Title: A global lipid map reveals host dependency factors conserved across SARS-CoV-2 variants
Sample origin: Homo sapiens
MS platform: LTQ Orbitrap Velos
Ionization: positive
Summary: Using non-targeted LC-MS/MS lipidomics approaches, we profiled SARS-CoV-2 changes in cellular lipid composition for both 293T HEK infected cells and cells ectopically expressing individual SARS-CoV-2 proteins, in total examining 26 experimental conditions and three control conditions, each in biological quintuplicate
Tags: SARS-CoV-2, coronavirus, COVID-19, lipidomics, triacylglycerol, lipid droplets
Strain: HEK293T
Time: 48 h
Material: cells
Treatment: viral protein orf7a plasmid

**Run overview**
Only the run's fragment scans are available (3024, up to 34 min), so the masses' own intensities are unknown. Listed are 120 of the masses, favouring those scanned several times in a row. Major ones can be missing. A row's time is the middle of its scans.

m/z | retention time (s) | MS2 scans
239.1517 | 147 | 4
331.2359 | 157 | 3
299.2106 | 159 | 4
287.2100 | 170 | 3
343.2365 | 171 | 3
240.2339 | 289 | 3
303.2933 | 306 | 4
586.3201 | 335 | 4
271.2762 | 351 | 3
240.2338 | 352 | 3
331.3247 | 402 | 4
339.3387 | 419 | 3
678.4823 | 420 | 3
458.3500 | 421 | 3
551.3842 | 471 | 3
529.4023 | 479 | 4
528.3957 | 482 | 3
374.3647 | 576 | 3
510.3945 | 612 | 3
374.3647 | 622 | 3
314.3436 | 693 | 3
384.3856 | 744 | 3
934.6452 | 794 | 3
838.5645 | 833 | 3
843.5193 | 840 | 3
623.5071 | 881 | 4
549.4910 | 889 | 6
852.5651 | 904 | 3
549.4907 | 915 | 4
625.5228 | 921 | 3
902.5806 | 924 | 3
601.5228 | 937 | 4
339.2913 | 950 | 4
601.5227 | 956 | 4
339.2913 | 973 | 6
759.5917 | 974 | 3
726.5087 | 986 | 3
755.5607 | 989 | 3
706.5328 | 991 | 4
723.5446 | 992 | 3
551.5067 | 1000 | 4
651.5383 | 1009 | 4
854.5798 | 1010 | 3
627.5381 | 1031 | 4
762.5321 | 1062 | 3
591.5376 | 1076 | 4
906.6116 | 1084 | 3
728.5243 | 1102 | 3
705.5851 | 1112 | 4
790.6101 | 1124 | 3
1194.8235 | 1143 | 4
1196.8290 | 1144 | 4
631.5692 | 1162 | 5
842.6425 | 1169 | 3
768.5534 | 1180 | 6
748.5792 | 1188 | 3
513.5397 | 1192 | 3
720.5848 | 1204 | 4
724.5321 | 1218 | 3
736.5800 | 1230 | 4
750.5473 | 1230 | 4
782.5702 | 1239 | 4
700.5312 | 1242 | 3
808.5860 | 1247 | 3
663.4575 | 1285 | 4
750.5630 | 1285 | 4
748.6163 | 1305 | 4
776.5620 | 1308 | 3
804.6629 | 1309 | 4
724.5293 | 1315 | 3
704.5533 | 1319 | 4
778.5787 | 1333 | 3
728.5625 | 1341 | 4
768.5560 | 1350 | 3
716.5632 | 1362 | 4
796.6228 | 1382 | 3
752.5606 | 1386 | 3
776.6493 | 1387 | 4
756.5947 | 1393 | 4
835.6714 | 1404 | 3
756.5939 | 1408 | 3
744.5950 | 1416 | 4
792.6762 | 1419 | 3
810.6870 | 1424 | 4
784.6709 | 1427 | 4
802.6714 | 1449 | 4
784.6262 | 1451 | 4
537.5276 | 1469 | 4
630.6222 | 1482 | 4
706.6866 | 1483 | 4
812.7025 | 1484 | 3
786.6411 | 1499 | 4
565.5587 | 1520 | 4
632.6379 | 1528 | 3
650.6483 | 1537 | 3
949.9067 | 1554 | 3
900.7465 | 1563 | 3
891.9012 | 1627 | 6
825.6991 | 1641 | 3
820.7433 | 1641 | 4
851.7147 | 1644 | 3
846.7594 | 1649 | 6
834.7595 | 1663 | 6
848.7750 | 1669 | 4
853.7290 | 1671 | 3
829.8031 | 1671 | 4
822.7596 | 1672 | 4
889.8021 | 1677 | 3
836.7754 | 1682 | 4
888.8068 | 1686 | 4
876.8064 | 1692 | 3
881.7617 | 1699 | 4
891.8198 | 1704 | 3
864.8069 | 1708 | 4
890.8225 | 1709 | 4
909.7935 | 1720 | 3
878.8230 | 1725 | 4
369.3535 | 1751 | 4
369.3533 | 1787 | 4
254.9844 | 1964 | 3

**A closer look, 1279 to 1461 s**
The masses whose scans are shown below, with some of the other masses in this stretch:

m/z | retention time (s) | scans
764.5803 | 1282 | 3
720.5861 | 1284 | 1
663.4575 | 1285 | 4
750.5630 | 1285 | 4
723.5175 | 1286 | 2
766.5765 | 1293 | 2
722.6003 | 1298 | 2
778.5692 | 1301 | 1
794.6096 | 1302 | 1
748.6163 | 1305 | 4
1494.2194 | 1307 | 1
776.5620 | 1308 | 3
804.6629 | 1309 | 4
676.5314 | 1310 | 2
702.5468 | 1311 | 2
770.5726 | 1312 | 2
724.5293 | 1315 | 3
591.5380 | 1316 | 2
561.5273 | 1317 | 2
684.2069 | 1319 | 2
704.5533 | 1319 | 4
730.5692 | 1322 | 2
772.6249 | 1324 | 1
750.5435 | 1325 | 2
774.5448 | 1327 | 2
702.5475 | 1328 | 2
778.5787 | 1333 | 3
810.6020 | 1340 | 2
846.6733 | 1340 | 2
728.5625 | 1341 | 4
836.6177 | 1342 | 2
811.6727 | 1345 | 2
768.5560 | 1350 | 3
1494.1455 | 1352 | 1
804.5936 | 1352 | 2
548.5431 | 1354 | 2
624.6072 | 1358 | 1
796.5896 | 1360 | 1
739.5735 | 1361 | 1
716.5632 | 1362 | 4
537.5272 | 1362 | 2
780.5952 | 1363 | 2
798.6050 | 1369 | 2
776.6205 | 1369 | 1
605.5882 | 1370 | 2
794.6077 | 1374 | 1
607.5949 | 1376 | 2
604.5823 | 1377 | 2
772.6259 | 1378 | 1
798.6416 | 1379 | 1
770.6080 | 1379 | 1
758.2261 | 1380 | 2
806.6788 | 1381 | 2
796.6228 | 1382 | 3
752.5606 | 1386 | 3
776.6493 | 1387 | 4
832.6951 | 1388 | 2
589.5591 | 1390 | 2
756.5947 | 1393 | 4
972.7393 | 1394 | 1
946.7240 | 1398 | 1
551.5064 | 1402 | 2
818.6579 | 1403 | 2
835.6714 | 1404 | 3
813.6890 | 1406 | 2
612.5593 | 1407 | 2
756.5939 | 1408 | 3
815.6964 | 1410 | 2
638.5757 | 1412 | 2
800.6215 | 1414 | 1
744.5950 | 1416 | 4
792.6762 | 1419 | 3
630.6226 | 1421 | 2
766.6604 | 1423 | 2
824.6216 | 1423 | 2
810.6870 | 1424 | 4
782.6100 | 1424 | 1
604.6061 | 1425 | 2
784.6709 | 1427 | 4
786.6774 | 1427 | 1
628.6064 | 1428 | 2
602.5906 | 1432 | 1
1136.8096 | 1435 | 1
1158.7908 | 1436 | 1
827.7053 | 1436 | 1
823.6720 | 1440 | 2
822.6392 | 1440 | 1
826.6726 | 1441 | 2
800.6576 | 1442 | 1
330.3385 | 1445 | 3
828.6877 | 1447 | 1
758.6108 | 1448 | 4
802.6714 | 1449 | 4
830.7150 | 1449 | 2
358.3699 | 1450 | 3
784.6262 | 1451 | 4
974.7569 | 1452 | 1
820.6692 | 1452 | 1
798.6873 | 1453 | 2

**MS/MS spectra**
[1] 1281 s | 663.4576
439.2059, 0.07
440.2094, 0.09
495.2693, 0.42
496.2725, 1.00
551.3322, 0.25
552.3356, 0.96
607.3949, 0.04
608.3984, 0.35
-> [M+H]+ of C42H63O4P, probably Tris(2,4-di-tert-butylphenyl)phosphate, CC(C)(C)c1ccc(OP(=O)(Oc2ccc(C(C)(C)C)cc2C(C)(C)C)Oc2ccc(C(C)(C)C)cc2C(C)(C)C)c(C(C)(C)C)c1.

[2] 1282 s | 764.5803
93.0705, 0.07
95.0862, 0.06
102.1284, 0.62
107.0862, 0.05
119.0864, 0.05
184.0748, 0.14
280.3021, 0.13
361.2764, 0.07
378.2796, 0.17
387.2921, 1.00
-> Fragments with one fitting formula: 107.0862 C8H11+, 102.1284 C6H16N+, 95.0862 C7H11+, 93.0705 C7H9+. No formula scored well. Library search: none.

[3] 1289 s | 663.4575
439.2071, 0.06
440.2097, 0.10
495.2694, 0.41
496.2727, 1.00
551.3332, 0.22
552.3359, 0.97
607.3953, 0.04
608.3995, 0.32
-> [M+H]+ of C42H63O4P, probably Tris(2,4-di-tert-butylphenyl)phosphate, CC(C)(C)c1ccc(OP(=O)(Oc2ccc(C(C)(C)C)cc2C(C)(C)C)Oc2ccc(C(C)(C)C)cc2C(C)(C)C)c(C(C)(C)C)c1.

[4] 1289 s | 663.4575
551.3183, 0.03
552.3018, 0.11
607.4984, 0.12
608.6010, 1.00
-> Composition C42H64O4P+; not identified further. A better scan would help confirm this. Much of the strong signal is not assigned to this ion.

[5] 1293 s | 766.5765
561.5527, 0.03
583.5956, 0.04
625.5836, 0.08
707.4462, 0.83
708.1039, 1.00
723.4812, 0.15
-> Tentative composition C44H81NO7P+. A better scan would help confirm this. Much of the strong signal is not assigned to this ion.

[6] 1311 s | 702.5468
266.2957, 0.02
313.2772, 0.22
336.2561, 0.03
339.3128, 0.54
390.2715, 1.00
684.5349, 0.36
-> Tentative composition C39H77NO7P+. A better scan would help confirm this.

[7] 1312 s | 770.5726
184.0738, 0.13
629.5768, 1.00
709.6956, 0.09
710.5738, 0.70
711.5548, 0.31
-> Tentative composition C43H81NO8P+.

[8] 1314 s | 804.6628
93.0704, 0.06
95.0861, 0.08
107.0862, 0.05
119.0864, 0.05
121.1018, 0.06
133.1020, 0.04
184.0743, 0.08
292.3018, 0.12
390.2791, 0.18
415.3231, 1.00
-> Fragments with one fitting formula: 121.1018 C9H13+, 119.0864 C9H11+, 107.0862 C8H11+, 95.0861 C7H11+, 93.0704 C7H9+. No formula scored well. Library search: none.

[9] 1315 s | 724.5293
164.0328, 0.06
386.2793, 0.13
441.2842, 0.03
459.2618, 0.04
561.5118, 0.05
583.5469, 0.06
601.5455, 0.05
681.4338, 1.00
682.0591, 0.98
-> Composition C39H76NNaO7P+; not identified further. A better scan would help confirm this. Much of the strong signal is not assigned to this ion.

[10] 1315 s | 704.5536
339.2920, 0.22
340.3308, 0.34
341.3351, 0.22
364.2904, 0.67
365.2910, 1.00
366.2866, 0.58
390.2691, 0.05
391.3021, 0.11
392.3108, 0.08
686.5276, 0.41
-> Tentative composition C39H77NO7P+. What was isolated is the M+2 isotope of that ion.

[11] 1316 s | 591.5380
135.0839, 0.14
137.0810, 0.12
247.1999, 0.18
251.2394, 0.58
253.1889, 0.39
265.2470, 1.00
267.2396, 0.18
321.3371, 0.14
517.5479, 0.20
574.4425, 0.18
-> Tentative composition C38H71O4+. Much of the strong signal is not assigned to this ion.

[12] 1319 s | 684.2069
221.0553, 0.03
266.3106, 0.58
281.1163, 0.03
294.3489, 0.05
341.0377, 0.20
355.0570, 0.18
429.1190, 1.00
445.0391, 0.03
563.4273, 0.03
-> Reads as siloxane background ion. A better scan would help confirm this. Confidence 0.93.

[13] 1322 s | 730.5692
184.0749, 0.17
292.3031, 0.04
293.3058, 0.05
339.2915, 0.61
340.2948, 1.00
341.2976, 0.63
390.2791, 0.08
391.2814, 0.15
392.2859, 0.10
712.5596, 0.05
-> Tentative composition C41H79NO7P+. What was isolated is the M+2 isotope of that ion.

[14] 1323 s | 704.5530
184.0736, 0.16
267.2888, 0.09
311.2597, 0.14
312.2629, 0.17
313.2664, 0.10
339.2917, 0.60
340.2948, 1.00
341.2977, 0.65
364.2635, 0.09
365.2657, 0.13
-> No formula scored well. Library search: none.

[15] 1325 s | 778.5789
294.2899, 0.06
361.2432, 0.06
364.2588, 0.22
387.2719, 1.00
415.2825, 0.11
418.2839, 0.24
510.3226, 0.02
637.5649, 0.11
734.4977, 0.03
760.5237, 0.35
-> Tentative composition C45H81NO7P+.

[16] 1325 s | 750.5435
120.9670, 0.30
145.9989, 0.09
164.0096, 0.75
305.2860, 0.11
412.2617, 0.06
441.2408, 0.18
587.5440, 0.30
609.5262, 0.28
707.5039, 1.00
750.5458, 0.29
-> Candidate ion formulas, none certain: C41H78NNaO7P+, score 0.14. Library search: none. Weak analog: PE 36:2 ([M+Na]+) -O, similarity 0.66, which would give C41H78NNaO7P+.

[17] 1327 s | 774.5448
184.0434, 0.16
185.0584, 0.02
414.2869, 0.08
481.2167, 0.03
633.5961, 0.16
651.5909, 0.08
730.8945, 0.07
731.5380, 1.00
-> Likely the lipid PE O-38:5 (C43H78NO7P, [M+Na]+). A better scan would help confirm this. Confidence 0.75.
Fragment ions:
m/z 731.5380 C42H77NaO6P+

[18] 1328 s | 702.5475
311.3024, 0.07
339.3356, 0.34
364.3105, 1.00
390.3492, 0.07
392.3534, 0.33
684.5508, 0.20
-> Composition C39H77NO7P+; not identified further. A better scan would help confirm this.

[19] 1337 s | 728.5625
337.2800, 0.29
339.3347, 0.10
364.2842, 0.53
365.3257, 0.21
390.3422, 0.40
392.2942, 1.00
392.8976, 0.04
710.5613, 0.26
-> Tentative composition C41H79NO7P+. Confidence 0.84. Likely class: Glycerophospholipids.
Fragment ions:
m/z 392.2942 C20H43NO4P+

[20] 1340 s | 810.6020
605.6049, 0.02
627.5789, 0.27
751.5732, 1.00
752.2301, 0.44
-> Composition C44H86NNaO8P+; not identified further. A better scan would help confirm this. Much of the strong signal is not assigned to this ion.

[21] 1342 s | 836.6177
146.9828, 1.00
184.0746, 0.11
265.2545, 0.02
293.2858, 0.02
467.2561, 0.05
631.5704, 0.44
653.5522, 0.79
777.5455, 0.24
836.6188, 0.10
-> Likely formula C46H88NO8P ([M+Na]+, ion C46H88NNaO8P+). A better scan would help confirm this. Confidence 0.81.
Fragment ions:
m/z 146.9828 C2H5NaO4P+
m/z 467.2561 C23H41NaO6P+
m/z 631.5704 C41H75O4+
m/z 777.5455 C43H79NaO8P+
m/z 836.6188 C46H88NNaO8P+ precursor

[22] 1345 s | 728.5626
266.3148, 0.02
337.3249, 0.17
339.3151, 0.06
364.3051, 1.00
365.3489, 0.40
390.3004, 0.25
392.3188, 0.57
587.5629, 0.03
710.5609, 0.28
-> Tentative composition C41H79NO7P+. A better scan would help confirm this.

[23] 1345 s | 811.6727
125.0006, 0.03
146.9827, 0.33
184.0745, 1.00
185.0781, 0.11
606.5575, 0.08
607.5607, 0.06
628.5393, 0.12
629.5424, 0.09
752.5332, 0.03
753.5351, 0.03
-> [M+H]+ of SM 42:3;O2, C47H91N2O6P. Confidence 0.97.
Fragment ions:
m/z 184.0745 C5H15NO4P+
m/z 629.5424 C36H74N2O4P+

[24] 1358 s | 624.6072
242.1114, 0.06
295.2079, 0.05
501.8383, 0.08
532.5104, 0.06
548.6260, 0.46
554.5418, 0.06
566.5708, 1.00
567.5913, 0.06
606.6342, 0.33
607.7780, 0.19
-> Reads as inorganic or metal-containing ion. Confidence 0.65.

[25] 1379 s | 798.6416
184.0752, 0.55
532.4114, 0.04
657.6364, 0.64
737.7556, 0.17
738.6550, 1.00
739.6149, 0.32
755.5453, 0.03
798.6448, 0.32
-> Level 3: PC O-38:3 | C46H88NO7P | [M+H]+. Sum composition; the individual chains are not resolved.
Fragment ions:
m/z 184.0752 C5H15NO4P+
m/z 657.6364 C41H86O3P+
m/z 798.6448 C46H89NO7P+ precursor

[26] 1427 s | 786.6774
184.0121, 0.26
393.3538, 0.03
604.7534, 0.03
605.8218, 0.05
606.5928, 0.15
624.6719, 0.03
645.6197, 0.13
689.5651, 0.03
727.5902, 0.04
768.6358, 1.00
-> Tentative composition C46H90NO8+. What was isolated is the M+2 isotope of that ion.

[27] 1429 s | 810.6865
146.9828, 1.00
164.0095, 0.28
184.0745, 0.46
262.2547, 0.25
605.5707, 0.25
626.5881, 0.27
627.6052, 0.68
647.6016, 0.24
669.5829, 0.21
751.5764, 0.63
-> No formula scored well. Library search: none.

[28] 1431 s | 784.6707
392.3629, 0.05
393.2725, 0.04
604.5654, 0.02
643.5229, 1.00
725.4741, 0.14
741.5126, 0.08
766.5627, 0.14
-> Tentative composition C46H90NO8+. A better scan would help confirm this. Much of the strong signal is not assigned to this ion.

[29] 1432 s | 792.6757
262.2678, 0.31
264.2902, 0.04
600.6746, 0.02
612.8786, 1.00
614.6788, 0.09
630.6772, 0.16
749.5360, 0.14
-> Tentative composition C48H90NO7+. A better scan would help confirm this. Much of the strong signal is not assigned to this ion.

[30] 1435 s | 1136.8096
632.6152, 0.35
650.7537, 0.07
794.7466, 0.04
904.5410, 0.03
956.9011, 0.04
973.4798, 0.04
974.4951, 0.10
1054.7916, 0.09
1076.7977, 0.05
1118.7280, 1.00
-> Tentative composition C60H114NO18+. A better scan would help confirm this. Much of the strong signal is not assigned to this ion.

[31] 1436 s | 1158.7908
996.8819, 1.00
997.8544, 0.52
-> Tentative composition C60H113NNaO18+. Another ion of the same compound would help confirm this.

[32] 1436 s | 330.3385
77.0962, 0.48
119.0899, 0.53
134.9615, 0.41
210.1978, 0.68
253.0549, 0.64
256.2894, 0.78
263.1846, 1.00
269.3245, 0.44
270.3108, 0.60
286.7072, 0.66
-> Tentative composition C20H44NO2+. Much of the strong signal is not assigned to this ion.

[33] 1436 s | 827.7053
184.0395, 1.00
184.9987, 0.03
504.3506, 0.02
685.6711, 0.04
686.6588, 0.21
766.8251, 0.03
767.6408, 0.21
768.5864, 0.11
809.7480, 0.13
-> A weak lead: SM 43:2;O2, C48H95N2O6P, [M+H]+. A better scan would help confirm this. Confidence 0.68.
Fragment ions:
m/z 184.0395 C11H6NO2+

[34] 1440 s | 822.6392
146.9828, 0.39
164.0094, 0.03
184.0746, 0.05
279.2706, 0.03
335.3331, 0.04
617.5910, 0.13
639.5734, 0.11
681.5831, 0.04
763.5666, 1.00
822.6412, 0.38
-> Likely formula C46H90NO7P ([M+Na]+, ion C46H90NNaO7P+). Confidence 0.74.
Fragment ions:
m/z 146.9828 C2H5NaO4P+
m/z 335.3331 C23H43O+
m/z 617.5910 C41H77O3+
m/z 763.5666 C43H81NaO7P+
m/z 822.6412 C46H90NNaO7P+ precursor

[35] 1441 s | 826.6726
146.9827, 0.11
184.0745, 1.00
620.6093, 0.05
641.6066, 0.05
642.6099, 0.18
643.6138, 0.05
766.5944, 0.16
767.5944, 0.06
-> Likely formula C48H92NO7P ([M+H]+, ion C48H93NO7P+). Confidence 0.89. Likely class: Glycerophospholipids.
Fragment ions:
m/z 184.0745 C5H15NO4P+
m/z 641.6066 C47H77+
m/z 766.5944 C45H83O7P+•

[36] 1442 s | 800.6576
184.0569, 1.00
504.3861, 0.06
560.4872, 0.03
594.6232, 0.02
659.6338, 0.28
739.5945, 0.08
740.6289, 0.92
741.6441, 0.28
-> Comes out with scan 34, and the two masses fit one molecule, C46H90NO7P, as [M+Na]+ there and [M+H]+ here. So this ion is probably C46H91NO7P+.

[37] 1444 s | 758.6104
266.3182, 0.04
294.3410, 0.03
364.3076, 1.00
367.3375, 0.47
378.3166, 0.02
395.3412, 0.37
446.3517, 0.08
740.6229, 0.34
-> Tentative composition C43H85NO7P+.

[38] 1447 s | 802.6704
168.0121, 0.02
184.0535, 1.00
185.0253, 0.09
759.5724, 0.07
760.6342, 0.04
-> Tentative composition C46H93NO7P+. A better scan would help confirm this. Confidence 0.58.

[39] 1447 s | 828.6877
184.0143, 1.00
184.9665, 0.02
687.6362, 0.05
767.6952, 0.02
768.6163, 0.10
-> Tentative composition C48H95NO7P+. A better scan would help confirm this. Confidence 0.72.

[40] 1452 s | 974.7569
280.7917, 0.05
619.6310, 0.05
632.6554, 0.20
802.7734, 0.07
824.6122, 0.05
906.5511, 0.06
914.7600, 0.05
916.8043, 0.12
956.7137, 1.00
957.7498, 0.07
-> Tentative composition C54H104NO13+. A better scan would help confirm this.

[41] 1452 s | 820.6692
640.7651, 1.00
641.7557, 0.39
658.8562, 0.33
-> Tentative composition C47H91NNaO8+. Another ion of the same compound would help confirm this.

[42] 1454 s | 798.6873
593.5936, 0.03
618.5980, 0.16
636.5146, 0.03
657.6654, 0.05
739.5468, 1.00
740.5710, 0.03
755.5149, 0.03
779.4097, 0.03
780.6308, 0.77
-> Tentative composition C47H92NO8+. A better scan would help confirm this. Much of the strong signal is not assigned to this ion.

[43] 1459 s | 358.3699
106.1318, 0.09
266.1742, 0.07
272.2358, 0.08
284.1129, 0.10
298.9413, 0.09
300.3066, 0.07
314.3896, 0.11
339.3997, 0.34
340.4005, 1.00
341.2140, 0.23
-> Tentative composition C22H48NO2+.

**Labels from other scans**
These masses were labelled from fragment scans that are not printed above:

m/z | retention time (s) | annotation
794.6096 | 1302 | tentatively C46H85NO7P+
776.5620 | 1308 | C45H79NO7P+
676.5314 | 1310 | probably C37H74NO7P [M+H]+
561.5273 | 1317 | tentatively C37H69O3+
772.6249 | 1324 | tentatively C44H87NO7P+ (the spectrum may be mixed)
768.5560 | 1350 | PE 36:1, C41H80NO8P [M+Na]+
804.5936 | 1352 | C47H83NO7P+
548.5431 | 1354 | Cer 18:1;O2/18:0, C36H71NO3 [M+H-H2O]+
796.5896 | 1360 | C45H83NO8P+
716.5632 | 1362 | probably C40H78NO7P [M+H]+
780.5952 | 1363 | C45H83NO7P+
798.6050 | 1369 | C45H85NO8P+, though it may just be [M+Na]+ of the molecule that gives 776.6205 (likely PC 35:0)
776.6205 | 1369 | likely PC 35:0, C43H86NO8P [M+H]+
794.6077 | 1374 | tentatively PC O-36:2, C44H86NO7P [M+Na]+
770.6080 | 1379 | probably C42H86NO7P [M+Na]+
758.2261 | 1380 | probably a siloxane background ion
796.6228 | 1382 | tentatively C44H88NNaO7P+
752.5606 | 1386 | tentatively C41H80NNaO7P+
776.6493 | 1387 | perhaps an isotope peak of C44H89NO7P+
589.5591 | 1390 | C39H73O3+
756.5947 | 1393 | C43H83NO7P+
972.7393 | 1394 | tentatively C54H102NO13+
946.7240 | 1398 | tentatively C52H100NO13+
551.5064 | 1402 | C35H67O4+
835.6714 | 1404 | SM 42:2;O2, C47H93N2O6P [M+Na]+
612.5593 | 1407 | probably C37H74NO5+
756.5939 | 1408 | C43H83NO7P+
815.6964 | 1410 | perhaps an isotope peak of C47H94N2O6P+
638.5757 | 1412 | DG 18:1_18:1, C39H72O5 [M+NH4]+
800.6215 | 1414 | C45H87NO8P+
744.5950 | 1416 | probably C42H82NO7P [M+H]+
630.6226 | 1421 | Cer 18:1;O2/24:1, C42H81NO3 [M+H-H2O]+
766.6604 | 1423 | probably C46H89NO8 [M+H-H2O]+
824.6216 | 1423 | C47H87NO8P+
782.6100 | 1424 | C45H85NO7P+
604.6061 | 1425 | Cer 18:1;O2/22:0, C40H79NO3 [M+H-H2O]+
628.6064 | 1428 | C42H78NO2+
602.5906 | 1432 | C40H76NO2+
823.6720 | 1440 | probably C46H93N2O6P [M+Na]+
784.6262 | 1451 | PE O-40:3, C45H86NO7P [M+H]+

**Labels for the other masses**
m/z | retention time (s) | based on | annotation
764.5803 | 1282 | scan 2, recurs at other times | unknown (perhaps background, or a peak's tail)
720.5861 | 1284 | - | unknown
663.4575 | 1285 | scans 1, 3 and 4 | likely Tris(2,4-di-tert-butylphenyl)phosphate, C42H63O4P [M+H]+, usually a lab contaminant
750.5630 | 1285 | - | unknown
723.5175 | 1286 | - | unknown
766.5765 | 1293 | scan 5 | tentatively C44H81NO7P+ (the spectrum may be mixed)
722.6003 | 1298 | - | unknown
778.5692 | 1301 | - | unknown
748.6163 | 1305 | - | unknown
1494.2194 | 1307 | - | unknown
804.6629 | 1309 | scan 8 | unknown
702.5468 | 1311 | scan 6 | tentatively C39H77NO7P+
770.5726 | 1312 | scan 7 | tentatively C43H81NO8P+
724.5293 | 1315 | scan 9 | probably C39H76NNaO7P+ (the spectrum may be mixed)
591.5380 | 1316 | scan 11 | tentatively C38H71O4+ (the spectrum may be mixed)
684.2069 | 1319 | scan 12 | probably a siloxane background ion
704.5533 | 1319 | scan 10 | perhaps an isotope peak of C39H77NO7P+
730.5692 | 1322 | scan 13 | perhaps an isotope peak of C41H79NO7P+
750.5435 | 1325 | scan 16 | unknown
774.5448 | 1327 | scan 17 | likely PE O-38:5, C43H78NO7P [M+Na]+
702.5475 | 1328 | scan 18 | probably C39H77NO7P+
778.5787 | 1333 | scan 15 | tentatively C45H81NO7P+
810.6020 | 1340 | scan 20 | probably C44H86NNaO8P+ (the spectrum may be mixed)
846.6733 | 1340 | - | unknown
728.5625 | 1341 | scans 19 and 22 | tentatively C41H79NO7P+
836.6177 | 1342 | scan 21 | probably C46H88NO8P [M+Na]+
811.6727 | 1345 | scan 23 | SM 42:3;O2, C47H91N2O6P [M+H]+
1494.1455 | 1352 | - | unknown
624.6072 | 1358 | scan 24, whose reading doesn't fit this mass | unknown
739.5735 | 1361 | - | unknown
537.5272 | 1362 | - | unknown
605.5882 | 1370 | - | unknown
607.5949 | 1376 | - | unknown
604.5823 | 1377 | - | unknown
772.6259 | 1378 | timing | probably [M+H]+ of the molecule that gives 794.6077 (tentatively PC O-36:2)
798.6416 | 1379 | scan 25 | PC O-38:3, C46H88NO7P [M+H]+
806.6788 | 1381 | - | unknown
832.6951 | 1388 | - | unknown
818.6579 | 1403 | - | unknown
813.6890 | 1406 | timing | probably [M+H]+ of the molecule that gives 835.6714 (SM 42:2;O2)
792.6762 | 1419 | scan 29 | tentatively C48H90NO7+ (the spectrum may be mixed)
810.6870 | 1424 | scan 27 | unknown
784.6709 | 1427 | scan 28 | tentatively C46H90NO8+ (the spectrum may be mixed)
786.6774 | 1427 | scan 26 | perhaps an isotope peak of C46H90NO8+
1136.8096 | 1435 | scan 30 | tentatively C60H114NO18+ (the spectrum may be mixed)
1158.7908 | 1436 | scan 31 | tentatively C60H113NNaO18+
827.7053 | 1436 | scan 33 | tentatively SM 43:2;O2, C48H95N2O6P [M+H]+
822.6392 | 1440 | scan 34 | probably C46H90NO7P [M+Na]+
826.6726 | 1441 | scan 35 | probably C48H92NO7P [M+H]+
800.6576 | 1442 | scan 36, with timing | probably [M+H]+ of the molecule that gives 822.6392 (C46H90NO7P)
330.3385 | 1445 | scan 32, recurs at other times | tentatively C20H44NO2+ (the spectrum may be mixed) (perhaps background, or a peak's tail)
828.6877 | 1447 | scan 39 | tentatively C48H95NO7P+
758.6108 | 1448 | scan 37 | tentatively C43H85NO7P+
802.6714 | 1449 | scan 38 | tentatively C46H93NO7P+
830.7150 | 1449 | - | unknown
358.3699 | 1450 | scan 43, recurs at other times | tentatively C22H48NO2+ (perhaps background, or a peak's tail)
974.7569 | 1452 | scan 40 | tentatively C54H104NO13+
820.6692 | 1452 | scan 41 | tentatively C47H91NNaO8+
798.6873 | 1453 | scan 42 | tentatively C47H92NO8+ (the spectrum may be mixed)

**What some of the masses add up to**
- At 1374 s, 2 masses probably come from one molecule, tentatively PC O-36:2 (C44H86NO7P): 794.6077 [M+Na]+ and 772.6259 [M+H]+.
- At 1404 s, 2 masses probably come from one molecule, SM 42:2;O2 (C47H93N2O6P): 835.6714 [M+Na]+ and 813.6890 [M+H]+.
- At 1440 s, 2 masses probably come from one molecule, C46H90NO7P: 822.6392 [M+Na]+ and 800.6576 [M+H]+.